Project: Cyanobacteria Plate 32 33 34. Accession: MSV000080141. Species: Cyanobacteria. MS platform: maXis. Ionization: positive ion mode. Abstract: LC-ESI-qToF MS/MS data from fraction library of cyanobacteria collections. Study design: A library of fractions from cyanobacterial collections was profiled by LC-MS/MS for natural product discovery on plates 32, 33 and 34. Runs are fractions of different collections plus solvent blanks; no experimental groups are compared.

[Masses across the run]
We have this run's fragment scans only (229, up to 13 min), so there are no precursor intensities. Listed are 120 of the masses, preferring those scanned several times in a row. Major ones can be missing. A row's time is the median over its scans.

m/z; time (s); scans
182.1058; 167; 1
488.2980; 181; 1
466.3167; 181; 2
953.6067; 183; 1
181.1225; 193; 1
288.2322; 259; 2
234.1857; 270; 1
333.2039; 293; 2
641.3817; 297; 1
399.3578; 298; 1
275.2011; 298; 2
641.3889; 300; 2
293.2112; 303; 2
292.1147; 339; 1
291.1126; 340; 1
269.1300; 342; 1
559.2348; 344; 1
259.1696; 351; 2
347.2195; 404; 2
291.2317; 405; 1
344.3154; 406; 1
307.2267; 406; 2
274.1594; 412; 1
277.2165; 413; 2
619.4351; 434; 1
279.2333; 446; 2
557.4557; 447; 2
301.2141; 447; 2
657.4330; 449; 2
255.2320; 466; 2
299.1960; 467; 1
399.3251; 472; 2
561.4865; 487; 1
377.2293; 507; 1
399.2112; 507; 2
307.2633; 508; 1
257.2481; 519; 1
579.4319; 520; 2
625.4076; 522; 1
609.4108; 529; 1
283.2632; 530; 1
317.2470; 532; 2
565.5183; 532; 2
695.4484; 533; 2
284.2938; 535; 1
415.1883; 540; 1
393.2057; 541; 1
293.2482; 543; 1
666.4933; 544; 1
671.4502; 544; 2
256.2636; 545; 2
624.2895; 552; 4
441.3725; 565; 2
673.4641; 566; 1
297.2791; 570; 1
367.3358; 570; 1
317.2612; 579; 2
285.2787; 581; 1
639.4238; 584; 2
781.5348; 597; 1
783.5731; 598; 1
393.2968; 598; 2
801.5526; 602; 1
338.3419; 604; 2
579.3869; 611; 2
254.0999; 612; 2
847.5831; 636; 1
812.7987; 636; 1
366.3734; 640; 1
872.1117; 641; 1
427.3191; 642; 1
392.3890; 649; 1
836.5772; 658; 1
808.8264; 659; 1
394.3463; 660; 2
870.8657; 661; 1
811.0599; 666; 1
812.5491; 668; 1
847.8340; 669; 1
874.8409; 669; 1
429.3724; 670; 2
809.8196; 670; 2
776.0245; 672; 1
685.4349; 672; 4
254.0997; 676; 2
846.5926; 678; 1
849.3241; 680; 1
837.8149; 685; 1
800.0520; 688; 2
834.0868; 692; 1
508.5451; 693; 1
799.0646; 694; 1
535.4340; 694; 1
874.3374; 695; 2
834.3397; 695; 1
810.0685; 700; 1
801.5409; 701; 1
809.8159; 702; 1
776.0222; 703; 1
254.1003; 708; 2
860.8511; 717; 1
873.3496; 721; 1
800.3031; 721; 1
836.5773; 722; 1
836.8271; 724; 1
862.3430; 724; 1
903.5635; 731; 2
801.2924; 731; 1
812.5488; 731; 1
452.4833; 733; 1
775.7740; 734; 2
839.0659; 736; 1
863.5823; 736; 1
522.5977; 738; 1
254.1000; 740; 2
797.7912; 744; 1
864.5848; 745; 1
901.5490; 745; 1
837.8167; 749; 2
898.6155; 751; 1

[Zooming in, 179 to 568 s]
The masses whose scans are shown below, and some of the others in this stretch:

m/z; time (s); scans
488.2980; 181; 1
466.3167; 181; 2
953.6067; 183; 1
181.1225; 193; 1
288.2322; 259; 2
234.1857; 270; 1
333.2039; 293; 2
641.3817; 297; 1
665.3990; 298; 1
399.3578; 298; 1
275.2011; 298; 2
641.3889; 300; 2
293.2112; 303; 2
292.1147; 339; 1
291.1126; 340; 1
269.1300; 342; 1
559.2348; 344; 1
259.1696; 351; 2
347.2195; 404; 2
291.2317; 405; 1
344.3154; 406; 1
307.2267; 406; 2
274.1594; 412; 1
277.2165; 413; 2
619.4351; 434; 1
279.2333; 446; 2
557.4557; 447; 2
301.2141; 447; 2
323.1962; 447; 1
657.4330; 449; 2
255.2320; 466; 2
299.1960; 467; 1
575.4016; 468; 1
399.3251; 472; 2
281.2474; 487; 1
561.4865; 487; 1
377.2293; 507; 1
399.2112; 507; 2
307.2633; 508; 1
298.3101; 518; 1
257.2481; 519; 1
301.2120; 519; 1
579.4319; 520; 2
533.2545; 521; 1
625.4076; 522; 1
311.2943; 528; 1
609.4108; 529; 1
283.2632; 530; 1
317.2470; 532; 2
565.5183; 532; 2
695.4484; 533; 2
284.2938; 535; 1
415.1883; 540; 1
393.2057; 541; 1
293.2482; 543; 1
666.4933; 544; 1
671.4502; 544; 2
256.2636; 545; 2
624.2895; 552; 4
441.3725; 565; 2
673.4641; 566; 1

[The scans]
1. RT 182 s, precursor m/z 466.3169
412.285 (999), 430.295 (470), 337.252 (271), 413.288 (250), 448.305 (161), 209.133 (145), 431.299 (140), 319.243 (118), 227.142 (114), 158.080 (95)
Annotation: glycocholic acid, C26H43NO6, [M+H]+, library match (level 2). SMILES CC(CCC(=O)NCC(=O)O)C1CCC2C3C(O)CC4CC(O)CCC4(C)C3CC(O)C12C No standard was run, so an isomer is possible.
Peak assignments:
- 448.305: C26H42NO5+ (H2O lost)
- 430.295: C26H40NO4+ (2 H2O lost)
- 412.285: C26H38NO3+ (3 H2O lost)
- 337.252: C24H33O+
- 319.243: C24H31+
- 227.142: C16H19O+
- 209.133: C16H17+
- 158.080: C7H12NO3+ (*C(C)CCC(=O)NCC(=O)O)

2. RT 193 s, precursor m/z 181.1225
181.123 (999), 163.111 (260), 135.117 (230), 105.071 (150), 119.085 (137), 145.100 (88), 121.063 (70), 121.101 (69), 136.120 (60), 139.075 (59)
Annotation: [M+H]+ of C11H16O2, probably Dihydroactinidiolide, CC1(C)CCCC2(C)OC(=O)C=C12. Confidence 0.72.
Structure candidates for C11H16O2 [M+H]+, most likely first:
- 0.72 Dihydroactinidiolide, CC1(C)CCCC2(C)OC(=O)C=C12
- 0.06 3,6,6-trimethyl-4,5,7,7a-tetrahydro-1-benzofuran-2-one, CC1=C2CCC(C)(C)CC2OC1=O
- 0.05 3,4-dimethyl-1-oxaspiro[4.5]dec-3-en-2-one, CC1=C(C)C2(CCCCC2)OC1=O
- 0.17 not listed
Peak assignments:
- 181.123: C11H17O2+ (precursor)
- 163.111: C11H15O+ (H2O lost)
- 145.100: C11H13+ (2 H2O lost)
- 139.075: C8H11O2+ (C3H6 lost)
- 135.117: C10H15+ (CH2O2 lost)
- 121.101: C9H13+ (C2H4O2 lost)
- 119.085: C9H11+ (C2H6O2 lost)
- 105.071: C8H9+ (C3H8O2 lost)

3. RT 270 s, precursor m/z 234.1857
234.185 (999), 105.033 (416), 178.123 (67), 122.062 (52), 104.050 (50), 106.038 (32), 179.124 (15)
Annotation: Tentatively N,N-dibutylbenzamide, CCCCN(CCCC)C(=O)c1ccccc1 (C15H23NO, [M+H]+). Confidence 0.51. Class: Benzene and substituted derivatives.
Structure candidates for C15H23NO [M+H]+, most likely first:
- 0.51 N,N-dibutylbenzamide, CCCCN(CCCC)C(=O)c1ccccc1
- 0.49 not listed
Peak assignments:
- 234.185: C15H24NO+ (precursor)
- 178.123: C11H16NO+ (C4H8 lost)
- 105.033: C7H5O+
- 104.050: C7H6N+

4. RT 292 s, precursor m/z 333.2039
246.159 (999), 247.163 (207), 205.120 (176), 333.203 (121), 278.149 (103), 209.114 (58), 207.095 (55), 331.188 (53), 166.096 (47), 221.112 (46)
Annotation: Best ion formula, uncertain: C18H30NaO4+. A better scan would help confirm this. Confidence 0.85.
Peak assignments:
- 333.203: C18H30NaO4+ (precursor)
- 209.114: C10H18NaO3+
- 205.120: C11H18NaO2+

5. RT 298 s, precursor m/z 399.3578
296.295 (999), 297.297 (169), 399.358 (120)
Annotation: Likely formula C23H46N2O3 ([M+H]+, ion C23H47N2O3+). Confidence 0.82.
Structure candidates for C23H46N2O3 [M+H]+, most likely first:
- 0.49 pendecamaine, CCCCCCCCCCCCCCCC(=O)NCCC[N+](C)(C)CC(=O)[O-]
- 0.51 not listed
Peak assignments:
- 399.358: C23H47N2O3+ (precursor)
- 296.295: C19H38NO+

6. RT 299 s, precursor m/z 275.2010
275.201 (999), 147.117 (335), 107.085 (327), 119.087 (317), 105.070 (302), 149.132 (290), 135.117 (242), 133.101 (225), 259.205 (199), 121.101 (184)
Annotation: The ion is C18H27O2+. Confidence 1.00.
Peak assignments:
- 275.201: C18H27O2+ (precursor)
- 149.132: C11H17+
- 147.117: C11H15+
- 135.117: C10H15+
- 133.101: C10H13+
- 121.101: C9H13+
- 119.087: C9H11+
- 107.085: C8H11+
- 105.070: C8H9+

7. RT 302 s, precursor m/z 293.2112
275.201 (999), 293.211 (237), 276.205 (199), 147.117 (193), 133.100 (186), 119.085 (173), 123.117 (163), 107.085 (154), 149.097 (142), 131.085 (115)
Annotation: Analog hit: FA 18:3 | [M+H-H2O]+ | delta +31.9898 | +O2. 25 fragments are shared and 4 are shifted. Ion formula C18H29O3+. Treat the relationship as a lead only.
Peak assignments:
- 293.211: C18H29O3+ (precursor)
- 275.201: C18H27O2+ (H2O lost)
- 147.117: C11H15+
- 133.100: C10H13+
- 131.085: C10H11+
- 123.117: C9H15+
- 119.085: C9H11+
- 107.085: C8H11+

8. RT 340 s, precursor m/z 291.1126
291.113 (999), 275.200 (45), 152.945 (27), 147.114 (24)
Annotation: Best ion formula, uncertain: C15H21ClNaO2+. Another ion of the same compound would help confirm this.

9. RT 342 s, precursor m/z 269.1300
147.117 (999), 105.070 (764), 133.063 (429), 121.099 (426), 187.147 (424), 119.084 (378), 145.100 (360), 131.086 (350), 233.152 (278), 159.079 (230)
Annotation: Likely formula C15H21ClO2 ([M+H]+, ion C15H22ClO2+). Confidence 0.78.
Structure candidates for C15H21ClO2 [M+H]+, most likely first:
- 0.10 Coibacin D, CC(=CCl)CC=CCCCCC1CC=CC(=O)O1
- 0.04 1alpha-chloro-2beta-hydroxyeremophil-7(11),9-dien-8-one, CC(C)=C1CC2(C)C(=CC1=O)C(Cl)C(O)CC2C
- 0.86 not listed
Peak assignments:
- 233.152: C15H21O2+ (HCl lost)
- 187.147: C14H19+ (CH3ClO2 lost)
- 147.117: C11H15+
- 145.100: C11H13+
- 131.086: C10H11+
- 119.084: C9H11+
- 105.070: C8H9+

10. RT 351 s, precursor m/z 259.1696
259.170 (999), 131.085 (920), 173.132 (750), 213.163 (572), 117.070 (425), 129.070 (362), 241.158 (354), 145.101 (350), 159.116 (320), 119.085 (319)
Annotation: The ion is C17H23O2+. Confidence 1.00.
Peak assignments:
- 259.170: C17H23O2+ (precursor)
- 241.158: C17H21O+ (H2O lost)
- 213.163: C16H21+ (CH2O2 lost)
- 173.132: C13H17+ (C4H6O2 lost)
- 159.116: C12H15+
- 145.101: C11H13+
- 131.085: C10H11+
- 129.070: C10H9+
- 119.085: C9H11+
- 117.070: C9H9+

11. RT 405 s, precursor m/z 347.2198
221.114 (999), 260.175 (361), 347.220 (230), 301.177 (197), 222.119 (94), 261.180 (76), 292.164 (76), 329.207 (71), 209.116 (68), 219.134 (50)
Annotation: Precursor loses C2H6O to 301.177. Tentative formulas, best first: C19H32NaO4+, score 0.31.

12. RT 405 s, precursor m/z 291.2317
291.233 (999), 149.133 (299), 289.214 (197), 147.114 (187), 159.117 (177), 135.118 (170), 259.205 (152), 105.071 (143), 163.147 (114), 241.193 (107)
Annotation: A weak lead: FA 18:4 methyl ester, C19H30O2, [M+H]+. Confidence 0.55.
Peak assignments:
- 291.233: C19H31O2+ (precursor)
- 259.205: C18H27O+ (CH4O lost)
- 241.193: C18H25+
- 163.147: C12H19+
- 159.117: C12H15+
- 149.133: C11H17+

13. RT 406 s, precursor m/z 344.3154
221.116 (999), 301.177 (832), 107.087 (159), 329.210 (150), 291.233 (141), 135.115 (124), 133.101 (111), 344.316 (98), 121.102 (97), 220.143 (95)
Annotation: The ion is C20H42NO3+. A better scan would help confirm this. Some main peaks are unassigned, so the spectrum may be mixed.

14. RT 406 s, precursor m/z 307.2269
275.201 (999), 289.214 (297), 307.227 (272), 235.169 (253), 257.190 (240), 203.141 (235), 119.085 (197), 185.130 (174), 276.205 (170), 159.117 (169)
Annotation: The ion is C19H31O3+. Confidence 1.00.
Peak assignments:
- 307.227: C19H31O3+ (precursor)
- 289.214: C19H29O2+ (H2O lost)
- 275.201: C18H27O2+ (CH4O lost)
- 257.190: C18H25O+
- 235.169: C15H23O2+ (C4H8O lost)
- 159.117: C12H15+
- 119.085: C9H11+

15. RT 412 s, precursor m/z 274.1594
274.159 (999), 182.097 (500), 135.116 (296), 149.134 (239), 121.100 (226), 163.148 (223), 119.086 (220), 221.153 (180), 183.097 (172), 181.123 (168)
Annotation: The ion is C20H20N+. A better scan would help confirm this.

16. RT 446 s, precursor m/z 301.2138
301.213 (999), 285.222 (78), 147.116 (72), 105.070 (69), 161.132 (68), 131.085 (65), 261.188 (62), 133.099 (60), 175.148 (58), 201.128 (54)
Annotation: Best ion formula, uncertain: C18H30NaO2+. Confidence 0.70.
Peak assignments:
- 301.213: C18H30NaO2+ (precursor)
- 175.148: C13H19+
- 161.132: C12H17+
- 147.116: C11H15+
- 131.085: C10H11+
- 105.070: C8H9+

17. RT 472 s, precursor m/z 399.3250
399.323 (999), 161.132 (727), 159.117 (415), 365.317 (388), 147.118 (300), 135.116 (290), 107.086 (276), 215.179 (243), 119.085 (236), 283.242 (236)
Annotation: Best ion formula, uncertain: C27H43O2+. Confidence 0.53.
Peak assignments:
- 399.323: C27H43O2+ (precursor)
- 283.242: C21H31+
- 215.179: C16H23+
- 161.132: C12H17+
- 159.117: C12H15+
- 147.118: C11H15+
- 135.116: C10H15+
- 119.085: C9H11+
- 107.086: C8H11+

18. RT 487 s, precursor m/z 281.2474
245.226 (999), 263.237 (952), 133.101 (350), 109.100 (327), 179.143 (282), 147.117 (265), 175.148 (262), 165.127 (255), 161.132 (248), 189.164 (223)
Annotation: Likely formula C18H32O2 ([M+H]+, ion C18H33O2+). Confidence 0.78.
Peak assignments:
- 263.237: C18H31O+ (H2O lost)
- 245.226: C18H29+ (2 H2O lost)
- 179.143: C12H19O+
- 165.127: C11H17O+
- 147.117: C11H15+
- 133.101: C10H13+
- 109.100: C8H13+

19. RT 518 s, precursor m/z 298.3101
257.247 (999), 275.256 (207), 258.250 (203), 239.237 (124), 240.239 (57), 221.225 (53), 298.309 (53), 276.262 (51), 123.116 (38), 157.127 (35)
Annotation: Best ion formula, uncertain: C19H40NO+. Some main peaks are unassigned, so the spectrum may be mixed.

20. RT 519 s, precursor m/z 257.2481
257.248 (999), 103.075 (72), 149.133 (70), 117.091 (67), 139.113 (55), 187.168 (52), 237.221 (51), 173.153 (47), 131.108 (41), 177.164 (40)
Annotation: Best ion formula, uncertain: C16H33O2+.

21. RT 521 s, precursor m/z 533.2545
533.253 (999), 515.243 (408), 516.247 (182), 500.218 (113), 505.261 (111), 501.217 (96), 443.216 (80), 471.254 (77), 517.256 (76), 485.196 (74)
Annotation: Best ion formula, uncertain: C33H33N4O3+. Confidence 0.71.
Peak assignments:
- 533.253: C33H33N4O3+ (precursor)
- 515.243: C33H31N4O2+ (H2O lost)
- 505.261: C32H33N4O2+ (CO lost)
- 500.218: C32H28N4O2+•
- 485.196: C31H25N4O2+
- 471.254: C32H31N4+ (CH2O3 lost)

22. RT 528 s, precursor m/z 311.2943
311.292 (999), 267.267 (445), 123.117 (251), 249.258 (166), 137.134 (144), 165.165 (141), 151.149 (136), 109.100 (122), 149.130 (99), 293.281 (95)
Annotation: The ion is C20H39O2+. A better scan would help confirm this.

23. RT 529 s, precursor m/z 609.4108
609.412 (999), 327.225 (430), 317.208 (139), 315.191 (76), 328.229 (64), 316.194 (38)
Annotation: Best ion formula, uncertain: C36H58NaO6+. Another ion of the same compound would help confirm this.

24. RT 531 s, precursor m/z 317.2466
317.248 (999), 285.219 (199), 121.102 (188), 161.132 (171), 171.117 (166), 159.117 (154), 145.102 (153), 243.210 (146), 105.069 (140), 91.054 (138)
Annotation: The ion is C21H33O2+. Confidence 0.98.
Peak assignments:
- 317.248: C21H33O2+ (precursor)
- 243.210: C18H27+ (C3H6O2 lost)
- 171.117: C13H15+
- 161.132: C12H17+
- 159.117: C12H15+
- 145.102: C11H13+
- 105.069: C8H9+
- 91.054: C7H7+

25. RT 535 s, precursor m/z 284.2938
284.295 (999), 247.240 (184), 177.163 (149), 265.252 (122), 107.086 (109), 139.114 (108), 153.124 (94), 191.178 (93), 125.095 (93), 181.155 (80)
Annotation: Best ion formula, uncertain: C18H38NO+. A better scan would help confirm this.

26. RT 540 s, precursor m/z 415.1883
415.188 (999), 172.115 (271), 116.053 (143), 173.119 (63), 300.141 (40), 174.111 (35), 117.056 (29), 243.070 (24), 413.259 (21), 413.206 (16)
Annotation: Likely formula C18H36N2OS3 ([M+Na]+, ion C18H36N2NaOS3+). Another ion of the same compound would help confirm this. Confidence 0.80.
Peak assignments:
- 415.188: C18H36N2NaOS3+ (precursor)
- 300.141: C13H27NNaOS2+
- 172.115: C9H18NS+
- 116.053: C5H10NS+

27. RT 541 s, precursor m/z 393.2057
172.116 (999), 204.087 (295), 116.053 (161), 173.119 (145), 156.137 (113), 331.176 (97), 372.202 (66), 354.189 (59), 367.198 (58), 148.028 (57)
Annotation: Appears at about the same time as scan 26, and the two masses fit one molecule, C18H36N2OS3, as [M+Na]+ there and [M+H]+ here. The ion is then C18H37N2OS3+.
Structure candidates for C18H36N2OS3 [M+H]+, most likely first:
- 0.19 CCCCN(CCCC)C(=O)SSC(=S)N(CCCC)CCCC (in silico)
- 0.81 not listed
Peak assignments:
- 204.087: C9H18NS2+
- 172.116: C9H18NS+
- 156.137: C9H18NO+
- 116.053: C5H10NS+

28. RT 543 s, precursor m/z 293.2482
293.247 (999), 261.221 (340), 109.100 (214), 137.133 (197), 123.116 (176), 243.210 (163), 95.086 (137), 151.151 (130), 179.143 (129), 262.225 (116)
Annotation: A weak lead: FA 18:3 methyl ester, C19H32O2, [M+H]+. Confidence 0.51.
Peak assignments:
- 293.247: C19H33O2+ (precursor)
- 261.221: C18H29O+ (CH4O lost)
- 243.210: C18H27+
- 179.143: C12H19O+
- 137.133: C10H17+
- 123.116: C9H15+
- 109.100: C8H13+
- 95.086: C7H11+

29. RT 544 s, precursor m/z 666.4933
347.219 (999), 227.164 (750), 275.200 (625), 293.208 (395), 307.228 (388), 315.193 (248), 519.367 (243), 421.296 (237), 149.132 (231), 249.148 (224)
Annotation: Low-mass fragments fit 149.132 C11H17+.

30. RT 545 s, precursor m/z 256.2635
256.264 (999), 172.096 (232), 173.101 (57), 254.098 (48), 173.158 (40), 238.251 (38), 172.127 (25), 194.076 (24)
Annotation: Best ion formula, uncertain: C16H34NO+.

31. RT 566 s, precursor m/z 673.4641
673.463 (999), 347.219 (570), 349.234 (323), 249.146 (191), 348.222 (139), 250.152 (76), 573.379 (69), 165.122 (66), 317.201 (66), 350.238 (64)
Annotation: Best ion formula, uncertain: C38H66NaO8+. Confidence 0.70.
Peak assignments:
- 673.463: C38H66NaO8+ (precursor)
- 573.379: C32H54NaO7+
- 349.234: C19H34NaO4+
- 249.146: C13H22NaO3+

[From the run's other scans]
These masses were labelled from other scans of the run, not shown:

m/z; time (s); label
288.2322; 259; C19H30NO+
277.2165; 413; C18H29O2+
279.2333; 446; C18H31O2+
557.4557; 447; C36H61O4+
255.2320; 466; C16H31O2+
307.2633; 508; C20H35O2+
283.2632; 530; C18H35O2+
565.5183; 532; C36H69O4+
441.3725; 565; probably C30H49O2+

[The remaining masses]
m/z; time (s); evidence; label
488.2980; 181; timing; probably [M+Na]+ of the molecule that gives 466.3167 (putatively glycocholic acid)
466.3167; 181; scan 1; putatively glycocholic acid, C26H43NO6 [M+H]+
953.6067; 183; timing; probably [2M+Na]+ of the molecule that gives 466.3167 (putatively glycocholic acid)
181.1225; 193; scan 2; likely Dihydroactinidiolide, C11H16O2 [M+H]+
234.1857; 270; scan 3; tentatively N,N-dibutylbenzamide, C15H23NO [M+H]+, usually a lab contaminant
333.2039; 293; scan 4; tentatively C18H30NaO4+
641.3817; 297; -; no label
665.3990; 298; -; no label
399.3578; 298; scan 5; probably C23H46N2O3 [M+H]+
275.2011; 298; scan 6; C18H27O2+
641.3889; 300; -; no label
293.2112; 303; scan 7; C18H29O3+
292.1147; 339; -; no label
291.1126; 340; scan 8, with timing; probably [M+Na]+ of the molecule that gives 269.1300 (C15H21ClO2)
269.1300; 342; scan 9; probably C15H21ClO2 [M+H]+
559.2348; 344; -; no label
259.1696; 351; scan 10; C17H23O2+
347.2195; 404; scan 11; no label
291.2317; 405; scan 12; tentatively FA 18:4 methyl ester, C19H30O2 [M+H]+
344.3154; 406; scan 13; probably C20H42NO3+ (the spectrum may be mixed)
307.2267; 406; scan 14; C19H31O3+
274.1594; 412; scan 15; probably C20H20N+
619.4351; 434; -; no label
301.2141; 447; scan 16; tentatively C18H30NaO2+
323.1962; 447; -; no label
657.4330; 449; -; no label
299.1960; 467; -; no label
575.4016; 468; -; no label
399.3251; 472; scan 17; tentatively C27H43O2+
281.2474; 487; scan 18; probably C18H32O2 [M+H]+
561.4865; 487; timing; probably [2M+H]+ of the molecule that gives 281.2474 (C18H32O2)
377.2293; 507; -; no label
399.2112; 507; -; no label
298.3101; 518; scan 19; tentatively C19H40NO+ (the spectrum may be mixed)
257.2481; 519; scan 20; tentatively C16H33O2+
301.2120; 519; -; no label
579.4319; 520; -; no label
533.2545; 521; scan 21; tentatively C33H33N4O3+
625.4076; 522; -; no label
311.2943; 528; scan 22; probably C20H39O2+
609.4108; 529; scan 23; tentatively C36H58NaO6+
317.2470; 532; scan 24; C21H33O2+
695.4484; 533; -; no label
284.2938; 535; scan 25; tentatively C18H38NO+
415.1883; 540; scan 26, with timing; probably [M+Na]+ of the molecule that gives 393.2057 (C18H36N2OS3)
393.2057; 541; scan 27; probably C18H36N2OS3 [M+H]+
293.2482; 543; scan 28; tentatively FA 18:3 methyl ester, C19H32O2 [M+H]+
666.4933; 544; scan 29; no label
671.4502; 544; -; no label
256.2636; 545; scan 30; tentatively C16H34NO+
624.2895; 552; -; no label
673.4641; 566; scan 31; tentatively C38H66NaO8+

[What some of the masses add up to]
- At 181 s, 3 masses probably come from one molecule, putatively glycocholic acid (C26H43NO6): 466.3167 [M+H]+, 488.2980 [M+Na]+ and 953.6067 [2M+Na]+.
- At 342 s, 2 masses probably come from one molecule, C15H21ClO2: 269.1300 [M+H]+ and 291.1126 [M+Na]+.
- At 487 s, 2 masses probably come from one molecule, C18H32O2: 281.2474 [M+H]+ and 561.4865 [2M+H]+.
- At 541 s, 2 masses probably come from one molecule, C18H36N2OS3: 393.2057 [M+H]+ and 415.1883 [M+Na]+.